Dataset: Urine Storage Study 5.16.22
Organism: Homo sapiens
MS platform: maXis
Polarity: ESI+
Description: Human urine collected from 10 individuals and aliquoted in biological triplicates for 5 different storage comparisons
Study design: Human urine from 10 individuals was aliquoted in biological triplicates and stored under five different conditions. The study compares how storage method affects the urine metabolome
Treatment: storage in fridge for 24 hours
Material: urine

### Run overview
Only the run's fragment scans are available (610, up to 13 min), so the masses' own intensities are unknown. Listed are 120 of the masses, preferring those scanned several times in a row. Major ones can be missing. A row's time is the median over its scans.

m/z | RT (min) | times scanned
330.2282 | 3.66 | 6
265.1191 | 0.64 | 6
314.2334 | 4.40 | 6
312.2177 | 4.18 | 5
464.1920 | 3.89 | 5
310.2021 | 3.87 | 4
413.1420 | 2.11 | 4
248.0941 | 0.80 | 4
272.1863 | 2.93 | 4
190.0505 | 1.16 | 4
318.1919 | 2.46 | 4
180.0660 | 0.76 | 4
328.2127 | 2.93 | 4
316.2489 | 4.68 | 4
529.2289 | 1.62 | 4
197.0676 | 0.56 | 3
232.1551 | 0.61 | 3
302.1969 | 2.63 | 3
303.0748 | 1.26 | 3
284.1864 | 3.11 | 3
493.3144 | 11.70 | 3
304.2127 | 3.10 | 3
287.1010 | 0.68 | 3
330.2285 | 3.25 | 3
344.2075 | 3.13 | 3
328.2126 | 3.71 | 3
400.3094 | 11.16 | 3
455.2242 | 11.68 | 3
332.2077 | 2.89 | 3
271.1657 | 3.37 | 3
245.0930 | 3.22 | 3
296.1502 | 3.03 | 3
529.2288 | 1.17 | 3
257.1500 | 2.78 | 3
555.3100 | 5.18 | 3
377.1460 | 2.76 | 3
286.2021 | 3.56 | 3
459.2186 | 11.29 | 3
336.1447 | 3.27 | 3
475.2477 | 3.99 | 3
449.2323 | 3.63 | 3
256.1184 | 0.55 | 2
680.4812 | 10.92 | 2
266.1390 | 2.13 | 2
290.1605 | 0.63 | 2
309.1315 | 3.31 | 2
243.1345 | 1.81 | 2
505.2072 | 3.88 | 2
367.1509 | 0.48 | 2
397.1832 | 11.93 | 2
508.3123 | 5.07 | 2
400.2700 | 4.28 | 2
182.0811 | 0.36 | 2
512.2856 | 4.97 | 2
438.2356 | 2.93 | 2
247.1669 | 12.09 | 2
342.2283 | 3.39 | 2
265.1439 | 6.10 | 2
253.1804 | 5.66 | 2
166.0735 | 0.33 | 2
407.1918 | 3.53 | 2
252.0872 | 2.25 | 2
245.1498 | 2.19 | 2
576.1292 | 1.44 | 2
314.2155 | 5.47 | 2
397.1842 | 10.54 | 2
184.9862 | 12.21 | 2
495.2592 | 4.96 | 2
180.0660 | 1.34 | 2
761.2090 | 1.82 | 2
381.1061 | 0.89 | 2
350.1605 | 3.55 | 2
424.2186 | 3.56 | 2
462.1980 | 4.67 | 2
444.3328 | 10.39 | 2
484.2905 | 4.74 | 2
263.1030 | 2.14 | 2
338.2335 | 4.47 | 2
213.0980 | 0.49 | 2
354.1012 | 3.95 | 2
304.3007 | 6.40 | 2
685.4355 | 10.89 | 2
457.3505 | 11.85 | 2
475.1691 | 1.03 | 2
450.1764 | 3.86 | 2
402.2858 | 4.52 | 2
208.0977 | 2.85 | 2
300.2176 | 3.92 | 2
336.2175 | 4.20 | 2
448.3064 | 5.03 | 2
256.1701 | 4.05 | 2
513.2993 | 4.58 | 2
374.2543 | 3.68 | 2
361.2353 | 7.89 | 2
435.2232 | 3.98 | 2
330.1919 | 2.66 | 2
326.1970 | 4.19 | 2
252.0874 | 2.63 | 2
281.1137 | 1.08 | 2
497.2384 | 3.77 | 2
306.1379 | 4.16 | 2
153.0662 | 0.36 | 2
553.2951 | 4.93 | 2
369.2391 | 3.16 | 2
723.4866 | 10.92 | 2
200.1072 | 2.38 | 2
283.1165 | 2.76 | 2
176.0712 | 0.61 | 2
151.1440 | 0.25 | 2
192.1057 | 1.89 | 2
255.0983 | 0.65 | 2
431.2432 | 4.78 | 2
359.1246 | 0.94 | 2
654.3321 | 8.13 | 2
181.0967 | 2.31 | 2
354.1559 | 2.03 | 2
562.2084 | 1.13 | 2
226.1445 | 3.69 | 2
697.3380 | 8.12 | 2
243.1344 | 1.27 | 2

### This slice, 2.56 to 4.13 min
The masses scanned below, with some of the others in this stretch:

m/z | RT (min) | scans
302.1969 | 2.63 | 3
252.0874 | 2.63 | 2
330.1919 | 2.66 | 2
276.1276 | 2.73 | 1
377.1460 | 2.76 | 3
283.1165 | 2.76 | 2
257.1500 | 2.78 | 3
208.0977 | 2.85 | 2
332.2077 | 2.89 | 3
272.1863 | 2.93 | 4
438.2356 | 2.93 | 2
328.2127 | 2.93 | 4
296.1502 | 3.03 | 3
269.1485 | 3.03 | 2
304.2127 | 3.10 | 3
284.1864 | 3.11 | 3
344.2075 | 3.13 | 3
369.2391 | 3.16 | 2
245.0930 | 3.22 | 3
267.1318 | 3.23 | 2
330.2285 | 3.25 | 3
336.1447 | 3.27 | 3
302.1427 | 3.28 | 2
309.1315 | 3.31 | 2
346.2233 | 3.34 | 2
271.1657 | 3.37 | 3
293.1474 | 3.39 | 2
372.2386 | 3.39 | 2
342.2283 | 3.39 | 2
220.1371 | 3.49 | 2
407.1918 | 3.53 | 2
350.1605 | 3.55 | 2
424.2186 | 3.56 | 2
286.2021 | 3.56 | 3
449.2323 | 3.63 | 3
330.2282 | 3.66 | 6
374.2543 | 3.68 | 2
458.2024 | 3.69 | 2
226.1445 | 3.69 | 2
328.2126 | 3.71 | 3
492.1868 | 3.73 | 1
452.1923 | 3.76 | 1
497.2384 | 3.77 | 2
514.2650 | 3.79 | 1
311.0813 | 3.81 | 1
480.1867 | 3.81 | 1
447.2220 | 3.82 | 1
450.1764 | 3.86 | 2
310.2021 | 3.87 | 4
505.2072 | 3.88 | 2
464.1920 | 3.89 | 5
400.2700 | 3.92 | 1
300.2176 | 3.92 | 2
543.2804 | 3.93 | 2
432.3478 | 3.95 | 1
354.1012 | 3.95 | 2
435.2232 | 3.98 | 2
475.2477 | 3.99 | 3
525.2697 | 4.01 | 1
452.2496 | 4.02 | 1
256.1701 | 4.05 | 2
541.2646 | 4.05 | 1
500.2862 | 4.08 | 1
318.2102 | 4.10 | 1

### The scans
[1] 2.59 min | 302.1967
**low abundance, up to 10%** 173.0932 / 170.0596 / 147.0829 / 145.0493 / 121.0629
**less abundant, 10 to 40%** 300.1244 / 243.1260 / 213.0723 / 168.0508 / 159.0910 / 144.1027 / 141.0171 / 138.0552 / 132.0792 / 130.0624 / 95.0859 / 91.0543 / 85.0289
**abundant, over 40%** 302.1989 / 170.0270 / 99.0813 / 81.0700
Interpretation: By mass alone: 144.1027 C7H14NO2+, 95.0859 C7H11+, 91.0543 C7H7+, 85.0289 C4H5O2+, 81.0700 C6H9+.

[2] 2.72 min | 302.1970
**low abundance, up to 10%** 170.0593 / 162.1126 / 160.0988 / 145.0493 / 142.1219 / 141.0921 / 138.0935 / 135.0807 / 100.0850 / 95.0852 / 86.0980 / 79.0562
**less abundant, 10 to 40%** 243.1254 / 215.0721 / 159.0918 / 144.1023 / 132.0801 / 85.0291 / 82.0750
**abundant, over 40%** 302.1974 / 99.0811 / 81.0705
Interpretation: Tentative composition C15H28NO5+.
Peaks:
302.1974 C15H28NO5+ (precursor)
162.1126 C7H16NO3+
145.0493 C6H9O4+
144.1023 C7H14NO2+
141.0921 C8H13O2+
135.0807 C9H11O+
132.0801 C9H10N+
99.0811 C6H11O+
95.0852 C7H11+
85.0291 C4H5O2+
81.0705 C6H9+

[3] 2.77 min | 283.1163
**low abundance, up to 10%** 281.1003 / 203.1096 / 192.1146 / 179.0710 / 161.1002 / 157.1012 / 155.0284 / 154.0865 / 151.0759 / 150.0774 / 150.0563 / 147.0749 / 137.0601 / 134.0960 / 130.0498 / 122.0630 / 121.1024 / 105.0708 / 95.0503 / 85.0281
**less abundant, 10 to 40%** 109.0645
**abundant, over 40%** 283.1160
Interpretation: By mass alone: 157.1012 C12H13+, 154.0865 C8H12NO2+, 151.0759 C9H11O2+, 150.0774 C6H8N5+, 137.0601 C8H9O2+, 130.0498 C5H8NO3+, 85.0281 C4H5O2+.

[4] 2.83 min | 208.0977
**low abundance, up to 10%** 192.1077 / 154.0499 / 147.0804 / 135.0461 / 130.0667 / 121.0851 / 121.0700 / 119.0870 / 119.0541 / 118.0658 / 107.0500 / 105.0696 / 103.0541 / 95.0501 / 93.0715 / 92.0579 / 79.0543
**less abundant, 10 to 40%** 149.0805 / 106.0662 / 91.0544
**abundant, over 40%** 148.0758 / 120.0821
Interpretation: C11H14NO3+; most likely C11H13NO3 as [M+H]+. No structure assigned.
Peaks:
148.0758 C9H10NO+
118.0658 C8H8N+
106.0662 C7H8N+
105.0696 C8H9+
103.0541 C8H7+
95.0501 C6H7O+
91.0544 C7H7+
79.0543 C6H7+

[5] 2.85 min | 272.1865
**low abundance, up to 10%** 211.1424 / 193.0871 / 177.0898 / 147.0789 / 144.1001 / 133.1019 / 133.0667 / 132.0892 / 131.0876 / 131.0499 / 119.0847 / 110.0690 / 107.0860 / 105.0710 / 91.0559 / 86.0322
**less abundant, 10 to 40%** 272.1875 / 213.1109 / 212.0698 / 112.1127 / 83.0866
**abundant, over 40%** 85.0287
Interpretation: C14H26NO4+; most likely C14H25NO4 as [M+H]+. No structure assigned.
Peaks:
272.1875 C14H26NO4+ (precursor)
133.1019 C10H13+
131.0499 C9H7O+
112.1127 C7H14N+
107.0860 C8H11+
105.0710 C8H9+
85.0287 C4H5O2+
83.0866 C6H11+

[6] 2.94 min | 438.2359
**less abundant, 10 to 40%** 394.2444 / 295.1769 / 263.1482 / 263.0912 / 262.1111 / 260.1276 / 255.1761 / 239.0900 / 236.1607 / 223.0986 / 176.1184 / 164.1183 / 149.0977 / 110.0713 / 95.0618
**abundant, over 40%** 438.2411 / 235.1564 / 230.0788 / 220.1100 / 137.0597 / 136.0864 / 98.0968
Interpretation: Neutral losses: C8H13NO5 to 235.1564. By mass alone: 164.1183 C9H14N3+, 110.0713 C5H8N3+, 98.0968 C6H12N+. Often a marker: 110.0713 (histidine immonium); isomers are possible.

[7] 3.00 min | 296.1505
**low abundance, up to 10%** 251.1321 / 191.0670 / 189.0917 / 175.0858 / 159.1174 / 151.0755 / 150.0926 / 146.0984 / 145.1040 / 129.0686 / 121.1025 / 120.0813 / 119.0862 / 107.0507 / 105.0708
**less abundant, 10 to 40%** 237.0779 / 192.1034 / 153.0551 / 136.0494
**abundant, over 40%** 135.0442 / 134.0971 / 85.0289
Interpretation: C15H22NO5+; most likely C15H21NO5 as [M+H]+. No structure assigned.
Structure candidates for C15H21NO5 [M+H]+, most likely first:
Cc1ccc(C=CC(=O)OC(CC(=O)[O-])C[N+](C)(C)C)o1 (in silico) (13%)
other (87%)
Peaks:
189.0917 C12H13O2+
159.1174 C12H15+
153.0551 C8H9O3+
151.0755 C9H11O2+
150.0926 C9H12NO+
135.0442 C8H7O2+
134.0971 C9H12N+
120.0813 C8H10N+
119.0862 C9H11+
105.0708 C8H9+
85.0289 C4H5O2+

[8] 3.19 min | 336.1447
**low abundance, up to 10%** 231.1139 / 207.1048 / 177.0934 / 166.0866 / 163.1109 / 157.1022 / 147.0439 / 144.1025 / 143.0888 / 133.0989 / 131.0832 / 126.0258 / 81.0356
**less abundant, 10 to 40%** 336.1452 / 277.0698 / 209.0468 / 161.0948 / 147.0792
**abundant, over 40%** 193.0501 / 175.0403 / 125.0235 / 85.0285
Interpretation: Tentative composition C17H22NO6+. A better scan would help confirm this.
Peaks:
336.1452 C17H22NO6+ (precursor)
193.0501 C10H9O4+
175.0403 C10H7O3+
166.0866 C9H12NO2+
157.1022 C12H13+
147.0439 C9H7O2+
144.1025 C7H14NO2+
125.0235 C6H5O3+
85.0285 C4H5O2+

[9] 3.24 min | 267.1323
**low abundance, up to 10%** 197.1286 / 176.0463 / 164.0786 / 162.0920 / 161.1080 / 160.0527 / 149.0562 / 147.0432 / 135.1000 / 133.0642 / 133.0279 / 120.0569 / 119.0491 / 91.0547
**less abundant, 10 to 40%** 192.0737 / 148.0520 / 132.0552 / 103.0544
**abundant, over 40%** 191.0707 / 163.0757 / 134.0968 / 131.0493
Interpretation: By mass alone: 134.0968 C9H12N+, 103.0544 C8H7+.

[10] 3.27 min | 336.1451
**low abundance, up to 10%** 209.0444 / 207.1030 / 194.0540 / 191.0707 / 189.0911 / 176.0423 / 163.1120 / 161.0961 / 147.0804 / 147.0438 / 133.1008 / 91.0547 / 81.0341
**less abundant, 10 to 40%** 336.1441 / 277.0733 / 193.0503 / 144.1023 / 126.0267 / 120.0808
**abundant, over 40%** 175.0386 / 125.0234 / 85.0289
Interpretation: C17H22NO6+; most likely C17H21NO6 as [M+H]+. No structure assigned.
Structure candidates for C17H21NO6 [M+H]+, most likely first:
C[N+](C)(C)CC(CC(=O)[O-])OC(=O)c1ccc(Cc2ccco2)o1 (in silico) (17%)
C[N+](C)(C)CC(CC(=O)[O-])OC(=O)C=CC=CC(=O)c1ccco1 (in silico) (3%)
other (80%)
Peaks:
336.1441 C17H22NO6+ (precursor)
209.0444 C10H9O5+
193.0503 C10H9O4+
175.0386 C10H7O3+
147.0804 C10H11O+
144.1023 C7H14NO2+
133.1008 C10H13+
125.0234 C6H5O3+
120.0808 C8H10N+
85.0289 C4H5O2+
81.0341 C5H5O+

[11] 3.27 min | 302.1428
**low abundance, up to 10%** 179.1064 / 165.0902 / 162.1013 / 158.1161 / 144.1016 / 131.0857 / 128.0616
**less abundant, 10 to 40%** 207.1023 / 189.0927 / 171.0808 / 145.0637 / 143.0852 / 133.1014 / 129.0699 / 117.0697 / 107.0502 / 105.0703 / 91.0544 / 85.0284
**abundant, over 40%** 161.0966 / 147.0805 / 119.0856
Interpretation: Tentative composition C14H24NO4S+.
Peaks:
207.1023 C12H15O3+
179.1064 C11H15O2+
171.0808 C12H11O+
161.0966 C11H13O+
147.0805 C10H11O+
143.0852 C11H11+
133.1014 C10H13+
131.0857 C10H11+
129.0699 C10H9+
119.0856 C9H11+
117.0697 C9H9+
107.0502 C7H7O+
105.0703 C8H9+
91.0544 C7H7+
85.0284 C4H5O2+

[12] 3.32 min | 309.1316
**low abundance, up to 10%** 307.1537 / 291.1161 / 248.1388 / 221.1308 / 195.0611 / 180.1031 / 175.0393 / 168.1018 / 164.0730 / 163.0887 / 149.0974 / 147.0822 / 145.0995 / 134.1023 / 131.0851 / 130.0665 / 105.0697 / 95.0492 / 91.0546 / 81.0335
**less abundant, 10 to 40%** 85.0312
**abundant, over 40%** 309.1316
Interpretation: Tentative composition C14H22NaO6+.

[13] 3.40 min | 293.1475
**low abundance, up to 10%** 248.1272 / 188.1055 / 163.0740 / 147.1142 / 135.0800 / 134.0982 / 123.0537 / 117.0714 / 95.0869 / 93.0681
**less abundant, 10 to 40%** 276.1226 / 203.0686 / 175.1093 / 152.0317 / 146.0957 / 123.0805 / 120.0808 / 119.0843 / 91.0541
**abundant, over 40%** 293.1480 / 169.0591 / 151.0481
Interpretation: Tentative composition C13H22N2NaO4+.
Peaks:
293.1480 C13H22N2NaO4+ (precursor)
248.1272 C12H19NNaO3+
203.0686 C10H12NaO3+
188.1055 C10H15NNaO+
175.1093 C10H16NaO+
169.0591 C5H10N2NaO3+
163.0740 C8H12NaO2+
152.0317 C5H7NNaO3+
151.0481 C5H8N2NaO2+
135.0800 C9H11O+
123.0805 C8H11O+
123.0537 C4H8N2NaO+
120.0808 C8H10N+
91.0541 C7H7+

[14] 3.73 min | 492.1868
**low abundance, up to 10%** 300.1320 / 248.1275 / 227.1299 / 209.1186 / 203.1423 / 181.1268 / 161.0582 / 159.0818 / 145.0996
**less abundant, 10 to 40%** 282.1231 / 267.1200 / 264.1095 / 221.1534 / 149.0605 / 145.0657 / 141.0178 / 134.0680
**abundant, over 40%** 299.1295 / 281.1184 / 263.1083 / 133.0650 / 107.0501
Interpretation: [M+NH4]+ of C24H26O10; a weak lead is Enterolactone 3''-glucuronide, O=C1OCC(Cc2cccc(OC3OC(C(=O)O)C(O)C(O)C3O)c2)C1Cc1cccc(O)c1 or something close to it. Class: Lignan glycosides.
Structure candidates for C24H26O10 [M+NH4]+, most likely first:
Enterolactone 3''-glucuronide, O=C1OCC(Cc2cccc(OC3OC(C(=O)O)C(O)C(O)C3O)c2)C1Cc1cccc(O)c1 (25%)
Enterolactone 3'-glucuronide, O=C1OCC(Cc2cccc(O)c2)C1Cc1cccc(OC2OC(C(=O)O)C(O)C(O)C2O)c1 (24%)
other (51%)
Peaks:
281.1184 C18H17O3+
221.1534 C14H21O2+
209.1186 C12H17O3+
149.0605 C9H9O2+
145.0657 C10H9O+
141.0178 C6H5O4+
133.0650 C9H9O+
107.0501 C7H7O+

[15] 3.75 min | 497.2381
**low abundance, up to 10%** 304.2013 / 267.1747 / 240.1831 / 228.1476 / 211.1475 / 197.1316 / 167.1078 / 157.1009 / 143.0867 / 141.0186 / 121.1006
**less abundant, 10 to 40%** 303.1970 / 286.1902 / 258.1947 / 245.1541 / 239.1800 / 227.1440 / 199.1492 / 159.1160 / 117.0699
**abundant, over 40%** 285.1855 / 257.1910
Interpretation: C25H37O10+; most likely C25H36O10 as [M+H]+. No structure assigned.
Peaks:
303.1970 C19H27O3+
285.1855 C19H25O2+
267.1747 C19H23O+
257.1910 C18H25O+
245.1541 C16H21O2+
239.1800 C18H23+
227.1440 C16H19O+
199.1492 C15H19+
167.1078 C10H15O2+
157.1009 C12H13+
143.0867 C11H11+
141.0186 C6H5O4+
121.1006 C9H13+
117.0699 C9H9+

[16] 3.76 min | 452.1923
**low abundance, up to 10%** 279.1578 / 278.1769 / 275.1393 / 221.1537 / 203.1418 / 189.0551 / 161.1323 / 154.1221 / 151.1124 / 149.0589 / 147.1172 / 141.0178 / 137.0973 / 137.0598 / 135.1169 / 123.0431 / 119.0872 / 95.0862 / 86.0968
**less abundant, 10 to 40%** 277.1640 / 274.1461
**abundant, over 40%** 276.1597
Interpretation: C22H30NO9+; most likely C22H29NO9 as [M+H]+. No structure assigned.
Peaks:
276.1597 C16H22NO3+
221.1537 C14H21O2+
189.0551 C11H9O3+
161.1323 C12H17+
141.0178 C6H5O4+
135.1169 C10H15+

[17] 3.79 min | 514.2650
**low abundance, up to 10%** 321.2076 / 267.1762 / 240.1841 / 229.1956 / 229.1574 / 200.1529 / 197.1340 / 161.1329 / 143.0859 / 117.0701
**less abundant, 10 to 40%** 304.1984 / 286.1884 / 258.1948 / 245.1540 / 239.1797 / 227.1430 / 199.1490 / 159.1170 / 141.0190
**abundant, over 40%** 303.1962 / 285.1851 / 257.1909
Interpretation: Appears at about the same time as scan 15, and together they fit one molecule, C25H36O10, as [M+H]+ there and [M+NH4]+ here. The ion is then C25H40NO10+.
Peaks:
321.2076 C19H29O4+
303.1962 C19H27O3+
285.1851 C19H25O2+
257.1909 C18H25O+
245.1540 C16H21O2+
239.1797 C18H23+
229.1956 C17H25+
227.1430 C16H19O+
199.1490 C15H19+
161.1329 C12H17+
159.1170 C12H15+
143.0859 C11H11+
141.0190 C6H5O4+
117.0701 C9H9+

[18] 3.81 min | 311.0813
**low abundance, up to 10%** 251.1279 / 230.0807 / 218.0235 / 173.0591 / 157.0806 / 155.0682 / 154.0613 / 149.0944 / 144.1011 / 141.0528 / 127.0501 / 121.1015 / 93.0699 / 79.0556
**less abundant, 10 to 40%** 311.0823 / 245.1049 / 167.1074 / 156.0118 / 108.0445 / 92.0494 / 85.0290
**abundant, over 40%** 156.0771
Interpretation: [M+H]+ of C12H14N4O4S, probably Sulfadimethoxine, COc1cc(NS(=O)(=O)c2ccc(N)cc2)nc(OC)n1. Class: Benzene and substituted derivatives.
Structure candidates for C12H14N4O4S [M+H]+, most likely first:
Sulfadimethoxine, COc1cc(NS(=O)(=O)c2ccc(N)cc2)nc(OC)n1 (76%)
sulphamoprine, COc1cc(OC)nc(NS(=O)(=O)c2ccc(N)cc2)n1 (9%)
Sulfadoxine, COc1ncnc(NS(=O)(=O)c2ccc(N)cc2)c1OC (5%)
other (10%)
Peaks:
311.0823 C12H15N4O4S+ (precursor)
218.0235 C6H8N3O4S+
167.1074 C10H15O2+
156.0771 C6H10N3O2+
156.0118 C6H6NO2S+
154.0613 C6H8N3O2+
127.0501 C5H7N2O2+
121.1015 C9H13+
108.0445 C6H6NO+
92.0494 C6H6N+
85.0290 C4H5O2+

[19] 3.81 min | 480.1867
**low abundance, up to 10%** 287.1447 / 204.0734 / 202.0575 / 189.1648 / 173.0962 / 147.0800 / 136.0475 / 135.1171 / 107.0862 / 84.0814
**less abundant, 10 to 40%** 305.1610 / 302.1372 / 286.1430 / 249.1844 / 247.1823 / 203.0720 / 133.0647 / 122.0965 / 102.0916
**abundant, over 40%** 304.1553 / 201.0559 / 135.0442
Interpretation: Neutral losses: C6H8O6 to 304.1553. By mass alone: 135.1171 C10H15+, 122.0965 C8H12N+, 107.0862 C8H11+, 102.0916 C5H12NO+, 84.0814 C5H10N+.

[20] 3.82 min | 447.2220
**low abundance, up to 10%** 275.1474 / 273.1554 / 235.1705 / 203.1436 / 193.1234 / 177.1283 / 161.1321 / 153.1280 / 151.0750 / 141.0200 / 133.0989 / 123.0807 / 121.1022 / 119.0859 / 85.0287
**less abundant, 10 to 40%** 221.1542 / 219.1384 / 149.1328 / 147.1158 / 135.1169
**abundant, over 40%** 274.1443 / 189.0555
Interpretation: Tentative composition C21H35O10+. A better scan would help confirm this.
Peaks:
235.1705 C15H23O2+
221.1542 C14H21O2+
219.1384 C14H19O2+
203.1436 C14H19O+
193.1234 C12H17O2+
189.0555 C11H9O3+
177.1283 C12H17O+
161.1321 C12H17+
153.1280 C10H17O+
151.0750 C9H11O2+
149.1328 C11H17+
135.1169 C10H15+
123.0807 C8H11O+
121.1022 C9H13+
119.0859 C9H11+
85.0287 C4H5O2+

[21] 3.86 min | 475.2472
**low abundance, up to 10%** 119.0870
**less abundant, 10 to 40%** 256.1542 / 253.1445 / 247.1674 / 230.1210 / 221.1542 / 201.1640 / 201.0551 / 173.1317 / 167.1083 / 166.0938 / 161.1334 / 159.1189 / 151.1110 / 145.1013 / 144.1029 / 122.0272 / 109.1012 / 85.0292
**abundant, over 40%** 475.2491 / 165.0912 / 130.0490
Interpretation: Tentative composition C22H39N2O7S+. A better scan would help confirm this.
Structure candidates for C22H38N2O7S [M+H]+, most likely first:
CCCCCC=CC(CC(=O)OC(CC(=O)[O-])C[N+](C)(C)C)SCC(NC(C)=O)C(=O)O (in silico) (11%)
other (89%)
Peaks:
475.2491 C22H39N2O7S+ (precursor)
256.1542 C13H22NO4+
253.1445 C14H21O4+
230.1210 C11H20NO2S+
221.1542 C14H21O2+
201.1640 C15H21+
165.0912 C10H13O2+
161.1334 C12H17+
145.1013 C11H13+
144.1029 C7H14NO2+
122.0272 C3H8NO2S+
109.1012 C8H13+
85.0292 C4H5O2+

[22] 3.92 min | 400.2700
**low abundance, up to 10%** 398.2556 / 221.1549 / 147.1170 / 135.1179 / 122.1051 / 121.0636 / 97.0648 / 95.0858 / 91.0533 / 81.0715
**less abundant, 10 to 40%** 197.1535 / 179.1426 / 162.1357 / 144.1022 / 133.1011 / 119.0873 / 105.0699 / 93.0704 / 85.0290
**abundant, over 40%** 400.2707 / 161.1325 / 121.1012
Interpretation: A weak lead: CAR 14:2;O2, C21H37NO6, [M+H]+.
Peaks:
400.2707 C21H38NO6+ (precursor)
221.1549 C14H21O2+
197.1535 C12H21O2+
179.1426 C12H19O+
161.1325 C12H17+
147.1170 C11H15+
144.1022 C7H14NO2+
135.1179 C10H15+
133.1011 C10H13+
121.1012 C9H13+
105.0699 C8H9+
97.0648 C6H9O+
95.0858 C7H11+
93.0704 C7H9+
85.0290 C4H5O2+

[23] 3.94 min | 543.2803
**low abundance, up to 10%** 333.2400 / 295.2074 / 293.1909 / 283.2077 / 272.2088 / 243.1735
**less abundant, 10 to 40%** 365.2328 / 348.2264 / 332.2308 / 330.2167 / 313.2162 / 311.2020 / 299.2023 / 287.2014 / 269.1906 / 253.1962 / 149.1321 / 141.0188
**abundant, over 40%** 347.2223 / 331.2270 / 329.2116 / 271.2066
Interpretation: C27H43O11+; most likely C27H42O11 as [M+H]+. No structure assigned.
Structure candidates for C27H42O11 [M+H]+, most likely first:
Cortolone-3-glucuronide, CC12CC(OC3OC(C(=O)O)C(O)C(O)C3O)CCC1CCC1C2C(=O)CC2(C)C1CCC2(O)C(O)CO (27%)
CC12CCC(O)CC1CCC1C2C(O)CC2(C)C1CCC2(O)C(=O)COC1OC(C(=O)O)C(O)C(O)C1O (10%)
CC12CCC(OC3OC(C(=O)O)C(O)C(O)C3O)CC1CCC1C2C(=O)CC2(C)C1CCC2(O)C(O)CO (9%)
CC12CCC(O)CC1CCC1C2C(=O)CC2(C)C1CCC2(OC(=O)C(O)C(O)C(O)C(O)CO)C(=O)CO (5%)
other (49%)
Peaks:
365.2328 C21H33O5+
347.2223 C21H31O4+
331.2270 C21H31O3+
329.2116 C21H29O3+
313.2162 C21H29O2+
299.2023 C20H27O2+
293.1909 C21H25O+
287.2014 C19H27O2+
271.2066 C19H27O+
269.1906 C19H25O+
253.1962 C19H25+
149.1321 C11H17+
141.0188 C6H5O4+

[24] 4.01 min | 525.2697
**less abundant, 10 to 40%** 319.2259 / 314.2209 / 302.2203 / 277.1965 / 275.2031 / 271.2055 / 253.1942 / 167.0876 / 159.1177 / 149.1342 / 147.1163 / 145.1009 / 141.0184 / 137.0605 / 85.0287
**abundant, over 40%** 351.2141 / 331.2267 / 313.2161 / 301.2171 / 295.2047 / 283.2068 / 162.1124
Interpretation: C27H41O10+; most likely C27H40O10 as [M+H]+. No structure assigned.
Structure candidates for C27H40O10 [M+H]+, most likely first:
CC12CC(=O)C3C(CCC4CC(O)CCC43C)C1CCC2C(=O)COC1OC(C(=O)O)C(O)C(O)C1O (8%)
CC12CC(=O)C3C(CCC4CC(OC5OC(C(=O)O)C(O)C(O)C5O)CCC43C)C1CCC2C(=O)CO (7%)
CC12CCC(=O)CC1CCC1C2CCC2(C)C1CCC2(O)C(=O)COC1OC(C(=O)O)C(O)C(O)C1O (in silico) (3%)
other (82%)
Peaks:
331.2267 C21H31O3+
313.2161 C21H29O2+
301.2171 C20H29O2+
283.2068 C20H27O+
277.1965 C21H25+
271.2055 C19H27O+
159.1177 C12H15+
147.1163 C11H15+
145.1009 C11H13+
141.0184 C6H5O4+
137.0605 C8H9O2+
85.0287 C4H5O2+

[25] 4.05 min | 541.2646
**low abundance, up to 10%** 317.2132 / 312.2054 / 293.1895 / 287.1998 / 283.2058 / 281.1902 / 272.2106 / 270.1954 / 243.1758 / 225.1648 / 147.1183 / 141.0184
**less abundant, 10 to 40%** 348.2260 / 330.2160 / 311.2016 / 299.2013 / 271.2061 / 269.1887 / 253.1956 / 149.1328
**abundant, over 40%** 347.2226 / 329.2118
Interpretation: [M+H]+ of C27H40O11; a weak lead is CC12CCC(OC3OC(C(=O)O)C(O)C(O)C3O)CC1CCC1C2C(=O)CC2(C)C1CCC2(O)C(=O)CO or something close to it.
Structure candidates for C27H40O11 [M+H]+, most likely first:
CC12CCC(OC3OC(C(=O)O)C(O)C(O)C3O)CC1CCC1C2C(=O)CC2(C)C1CCC2(O)C(=O)CO (33%)
CC12CCC(O)CC1CCC1C2C(=O)CC2(C)C1CCC2(O)C(=O)COC1OC(C(=O)O)C(O)C(O)C1O (23%)
other (44%)
Peaks:
347.2226 C21H31O4+
329.2118 C21H29O3+
311.2016 C21H27O2+
299.2013 C20H27O2+
293.1895 C21H25O+
283.2058 C20H27O+
281.1902 C20H25O+
271.2061 C19H27O+
253.1956 C19H25+
243.1758 C17H23O+
225.1648 C17H21+
149.1328 C11H17+
141.0184 C6H5O4+

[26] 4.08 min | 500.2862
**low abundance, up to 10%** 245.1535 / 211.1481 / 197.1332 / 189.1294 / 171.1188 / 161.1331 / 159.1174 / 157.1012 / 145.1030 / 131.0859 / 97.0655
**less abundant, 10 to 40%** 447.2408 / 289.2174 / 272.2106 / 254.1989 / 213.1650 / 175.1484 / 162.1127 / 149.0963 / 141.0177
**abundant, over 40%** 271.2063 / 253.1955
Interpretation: [M+NH4]+ of C25H38O9; a weak lead is 11-beta-hydroxyandrosterone-3-glucuronide, CC12CC(O)C3C(CCC4CC(OC5OC(C(=O)O)C(O)C(O)C5O)CCC43C)C1CCC2=O or something close to it.
Structure candidates for C25H38O9 [M+NH4]+, most likely first:
11-beta-hydroxyandrosterone-3-glucuronide, CC12CC(O)C3C(CCC4CC(OC5OC(C(=O)O)C(O)C(O)C5O)CCC43C)C1CCC2=O (41%)
CC12CCC3C(CCC4CC(OC5OC(C(=O)O)C(O)C(O)C5O)CC(O)C43C)C1CCC2=O (7%)
other (52%)
Peaks:
289.2174 C19H29O2+
271.2063 C19H27O+
253.1955 C19H25+
245.1535 C16H21O2+
213.1650 C16H21+
211.1481 C16H19+
197.1332 C15H17+
175.1484 C13H19+
162.1127 C7H16NO3+
161.1331 C12H17+
159.1174 C12H15+
157.1012 C12H13+
149.0963 C10H13O+
141.0177 C6H5O4+
131.0859 C10H11+
97.0655 C6H9O+

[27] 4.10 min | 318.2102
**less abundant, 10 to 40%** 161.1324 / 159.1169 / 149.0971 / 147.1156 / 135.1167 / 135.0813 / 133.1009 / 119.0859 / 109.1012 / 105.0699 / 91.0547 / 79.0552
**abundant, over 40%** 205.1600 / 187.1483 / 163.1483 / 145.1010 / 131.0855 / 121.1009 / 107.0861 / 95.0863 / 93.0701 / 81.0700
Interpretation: Tentative composition C16H32NO3S+.
Peaks:
205.1600 C14H21O+
187.1483 C14H19+
163.1483 C12H19+
161.1324 C12H17+
159.1169 C12H15+
149.0971 C10H13O+
145.1010 C11H13+
135.1167 C10H15+
135.0813 C9H11O+
133.1009 C10H13+
131.0855 C10H11+
121.1009 C9H13+
119.0859 C9H11+
109.1012 C8H13+
107.0861 C8H11+
105.0699 C8H9+
95.0863 C7H11+
93.0701 C7H9+
91.0547 C7H7+
81.0700 C6H9+
79.0552 C6H7+

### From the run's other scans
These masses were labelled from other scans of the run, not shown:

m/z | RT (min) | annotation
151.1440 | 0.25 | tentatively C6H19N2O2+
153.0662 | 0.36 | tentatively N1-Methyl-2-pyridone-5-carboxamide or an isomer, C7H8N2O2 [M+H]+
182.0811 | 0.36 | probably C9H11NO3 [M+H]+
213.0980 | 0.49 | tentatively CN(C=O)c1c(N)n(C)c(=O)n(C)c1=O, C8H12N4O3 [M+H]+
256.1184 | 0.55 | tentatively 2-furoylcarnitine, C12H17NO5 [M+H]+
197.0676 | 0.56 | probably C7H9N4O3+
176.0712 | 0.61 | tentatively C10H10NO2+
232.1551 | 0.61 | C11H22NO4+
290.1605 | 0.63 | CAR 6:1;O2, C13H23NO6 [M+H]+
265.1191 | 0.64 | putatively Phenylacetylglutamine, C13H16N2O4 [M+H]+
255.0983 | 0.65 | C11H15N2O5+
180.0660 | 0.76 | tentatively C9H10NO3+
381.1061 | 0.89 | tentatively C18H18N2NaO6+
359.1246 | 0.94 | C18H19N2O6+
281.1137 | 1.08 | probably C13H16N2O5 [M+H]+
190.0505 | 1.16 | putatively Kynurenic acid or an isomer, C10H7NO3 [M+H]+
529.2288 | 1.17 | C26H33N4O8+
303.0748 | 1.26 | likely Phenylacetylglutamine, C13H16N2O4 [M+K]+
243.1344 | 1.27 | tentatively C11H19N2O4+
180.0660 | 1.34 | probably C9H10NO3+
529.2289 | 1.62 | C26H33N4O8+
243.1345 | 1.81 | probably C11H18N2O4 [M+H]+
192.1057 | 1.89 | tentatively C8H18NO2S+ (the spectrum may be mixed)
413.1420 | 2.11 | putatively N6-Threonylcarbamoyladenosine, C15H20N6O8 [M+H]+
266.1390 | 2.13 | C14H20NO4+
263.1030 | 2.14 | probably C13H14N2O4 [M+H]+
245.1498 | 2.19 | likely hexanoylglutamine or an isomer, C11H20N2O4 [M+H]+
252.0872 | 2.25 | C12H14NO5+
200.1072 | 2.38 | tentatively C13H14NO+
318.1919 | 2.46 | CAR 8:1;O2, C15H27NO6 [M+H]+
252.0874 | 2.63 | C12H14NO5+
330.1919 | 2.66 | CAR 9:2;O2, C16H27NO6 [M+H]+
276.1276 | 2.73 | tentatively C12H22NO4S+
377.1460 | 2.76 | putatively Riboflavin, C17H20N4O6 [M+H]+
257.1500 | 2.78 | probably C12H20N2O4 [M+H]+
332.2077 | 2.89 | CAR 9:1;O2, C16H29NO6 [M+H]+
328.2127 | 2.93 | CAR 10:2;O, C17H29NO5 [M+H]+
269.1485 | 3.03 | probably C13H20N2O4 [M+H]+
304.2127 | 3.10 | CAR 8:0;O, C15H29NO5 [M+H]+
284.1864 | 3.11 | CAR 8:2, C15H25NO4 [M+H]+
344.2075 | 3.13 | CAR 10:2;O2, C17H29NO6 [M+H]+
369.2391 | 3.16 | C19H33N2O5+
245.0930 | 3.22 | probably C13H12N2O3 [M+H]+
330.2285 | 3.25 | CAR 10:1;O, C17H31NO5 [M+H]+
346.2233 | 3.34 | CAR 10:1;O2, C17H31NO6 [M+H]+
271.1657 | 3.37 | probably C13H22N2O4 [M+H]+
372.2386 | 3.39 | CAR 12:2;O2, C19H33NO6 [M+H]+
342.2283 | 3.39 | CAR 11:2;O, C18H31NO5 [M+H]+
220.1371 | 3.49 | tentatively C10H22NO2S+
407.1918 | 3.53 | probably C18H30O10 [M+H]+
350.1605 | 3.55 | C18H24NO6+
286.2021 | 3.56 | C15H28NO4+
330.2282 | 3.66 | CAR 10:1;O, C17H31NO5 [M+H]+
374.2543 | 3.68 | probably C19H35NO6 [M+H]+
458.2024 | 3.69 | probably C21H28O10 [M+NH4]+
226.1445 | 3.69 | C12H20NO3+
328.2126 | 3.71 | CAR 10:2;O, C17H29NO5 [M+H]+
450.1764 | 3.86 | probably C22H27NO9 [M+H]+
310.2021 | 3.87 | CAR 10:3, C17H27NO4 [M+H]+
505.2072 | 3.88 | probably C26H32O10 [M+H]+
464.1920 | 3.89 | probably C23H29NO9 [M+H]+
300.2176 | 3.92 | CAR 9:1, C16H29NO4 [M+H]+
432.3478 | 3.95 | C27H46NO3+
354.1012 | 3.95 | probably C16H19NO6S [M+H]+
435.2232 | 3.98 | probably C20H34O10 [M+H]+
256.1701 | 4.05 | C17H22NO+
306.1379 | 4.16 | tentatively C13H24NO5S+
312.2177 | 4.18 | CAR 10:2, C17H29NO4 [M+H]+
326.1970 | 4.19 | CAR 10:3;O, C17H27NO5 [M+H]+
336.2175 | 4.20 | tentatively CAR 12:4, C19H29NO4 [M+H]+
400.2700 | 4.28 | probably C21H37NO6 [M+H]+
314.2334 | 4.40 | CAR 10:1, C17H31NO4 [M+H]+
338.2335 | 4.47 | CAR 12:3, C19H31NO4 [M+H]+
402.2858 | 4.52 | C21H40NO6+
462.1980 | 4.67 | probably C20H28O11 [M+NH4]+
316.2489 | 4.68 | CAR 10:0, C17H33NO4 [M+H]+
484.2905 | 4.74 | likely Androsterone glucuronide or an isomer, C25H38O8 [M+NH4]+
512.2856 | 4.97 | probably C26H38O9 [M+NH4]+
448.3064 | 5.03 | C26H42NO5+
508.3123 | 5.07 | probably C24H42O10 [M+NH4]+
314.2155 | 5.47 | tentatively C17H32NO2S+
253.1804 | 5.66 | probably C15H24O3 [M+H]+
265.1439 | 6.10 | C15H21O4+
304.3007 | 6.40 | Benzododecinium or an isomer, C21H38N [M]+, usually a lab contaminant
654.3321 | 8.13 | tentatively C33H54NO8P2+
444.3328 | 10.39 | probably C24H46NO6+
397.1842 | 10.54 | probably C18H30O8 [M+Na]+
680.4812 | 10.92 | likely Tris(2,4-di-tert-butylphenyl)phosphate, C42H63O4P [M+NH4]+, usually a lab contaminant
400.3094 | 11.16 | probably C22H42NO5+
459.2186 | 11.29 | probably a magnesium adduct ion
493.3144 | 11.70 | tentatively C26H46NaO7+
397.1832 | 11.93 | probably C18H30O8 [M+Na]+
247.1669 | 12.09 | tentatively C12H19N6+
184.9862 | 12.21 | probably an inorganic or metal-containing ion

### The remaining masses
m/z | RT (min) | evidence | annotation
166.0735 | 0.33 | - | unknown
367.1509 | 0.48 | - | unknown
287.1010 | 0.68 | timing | probably [M+Na]+ of the molecule that gives 265.1191 (putatively Phenylacetylglutamine)
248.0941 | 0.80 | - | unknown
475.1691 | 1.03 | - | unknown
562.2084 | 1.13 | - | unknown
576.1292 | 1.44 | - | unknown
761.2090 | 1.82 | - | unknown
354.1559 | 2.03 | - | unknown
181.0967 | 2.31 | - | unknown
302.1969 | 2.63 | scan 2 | tentatively C15H28NO5+
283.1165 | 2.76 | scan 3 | unknown
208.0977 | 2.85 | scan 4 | probably C11H13NO3 [M+H]+
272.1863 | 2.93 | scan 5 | probably C14H25NO4 [M+H]+
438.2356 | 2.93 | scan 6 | unknown
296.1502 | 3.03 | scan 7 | probably C15H21NO5 [M+H]+
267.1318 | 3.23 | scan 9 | unknown
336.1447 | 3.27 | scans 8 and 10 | probably C17H21NO6 [M+H]+
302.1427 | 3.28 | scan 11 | tentatively C14H24NO4S+
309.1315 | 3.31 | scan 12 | tentatively C14H22NaO6+
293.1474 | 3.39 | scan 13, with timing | probably [M+Na]+ of the molecule that gives 271.1657 (C13H22N2O4)
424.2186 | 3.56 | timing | probably [M+NH4]+ of the molecule that gives 407.1918 (C18H30O10)
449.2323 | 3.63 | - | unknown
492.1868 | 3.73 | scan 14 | tentatively Enterolactone 3''-glucuronide or an isomer, C24H26O10 [M+NH4]+
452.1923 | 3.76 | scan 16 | probably C22H29NO9 [M+H]+
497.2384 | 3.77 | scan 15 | probably C25H36O10 [M+H]+
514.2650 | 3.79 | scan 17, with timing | probably [M+NH4]+ of the molecule that gives 497.2384 (C25H36O10)
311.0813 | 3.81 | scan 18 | likely Sulfadimethoxine, C12H14N4O4S [M+H]+, often an added standard
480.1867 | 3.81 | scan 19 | unknown
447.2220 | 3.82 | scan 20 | tentatively C21H35O10+
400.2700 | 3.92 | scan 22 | tentatively CAR 14:2;O2, C21H37NO6 [M+H]+
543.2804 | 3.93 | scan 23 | probably C27H42O11 [M+H]+
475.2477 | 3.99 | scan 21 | tentatively C22H39N2O7S+
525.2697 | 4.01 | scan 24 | probably C27H40O10 [M+H]+
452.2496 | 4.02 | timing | probably [M+NH4]+ of the molecule that gives 435.2232 (C20H34O10)
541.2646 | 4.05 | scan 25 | tentatively CC12CCC(OC3OC(C(=O)O)C(O)C(O)C3O)CC1CCC1C2C(=O)CC2(C)C1CCC2(O)C(=O)CO or an isomer, C27H40O11 [M+H]+
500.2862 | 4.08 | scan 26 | tentatively 11-beta-hydroxyandrosterone-3-glucuronide or an isomer, C25H38O9 [M+NH4]+
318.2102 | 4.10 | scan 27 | tentatively C16H32NO3S+
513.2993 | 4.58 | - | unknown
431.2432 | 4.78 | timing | probably [M+H-2H2O]+ of the molecule that gives 484.2905 (likely Androsterone glucuronide or an isomer)
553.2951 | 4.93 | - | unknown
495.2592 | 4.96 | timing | probably [M+H]+ of the molecule that gives 512.2856 (C26H38O9)
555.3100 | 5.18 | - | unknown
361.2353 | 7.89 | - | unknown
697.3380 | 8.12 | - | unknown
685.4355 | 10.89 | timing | probably [M+Na]+ of the molecule that gives 680.4812 (likely Tris(2,4-di-tert-butylphenyl)phosphate), usually a lab contaminant
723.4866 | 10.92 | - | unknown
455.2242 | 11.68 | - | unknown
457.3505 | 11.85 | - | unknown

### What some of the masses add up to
- At 0.64 min, 2 masses probably come from one molecule, putatively Phenylacetylglutamine (C13H16N2O4): 265.1191 [M+H]+ and 287.1010 [M+Na]+.
- At 3.37 min, 2 masses probably come from one molecule, C13H22N2O4: 271.1657 [M+H]+ and 293.1474 [M+Na]+.
- At 3.53 min, 2 masses probably come from one molecule, C18H30O10: 407.1918 [M+H]+ and 424.2186 [M+NH4]+.
- At 3.77 min, 2 masses probably come from one molecule, C25H36O10: 497.2384 [M+H]+ and 514.2650 [M+NH4]+.
- At 3.98 min, 2 masses probably come from one molecule, C20H34O10: 435.2232 [M+H]+ and 452.2496 [M+NH4]+.
- At 4.74 min, 2 masses probably come from one molecule, likely Androsterone glucuronide or an isomer (C25H38O8): 484.2905 [M+NH4]+ and 431.2432 [M+H-2H2O]+.
- At 4.97 min, 2 masses probably come from one molecule, C26H38O9: 512.2856 [M+NH4]+ and 495.2592 [M+H]+.
- At 10.92 min, 2 masses probably come from one molecule, likely Tris(2,4-di-tert-butylphenyl)phosphate (C42H63O4P), usually a lab contaminant: 680.4812 [M+NH4]+ and 685.4355 [M+Na]+.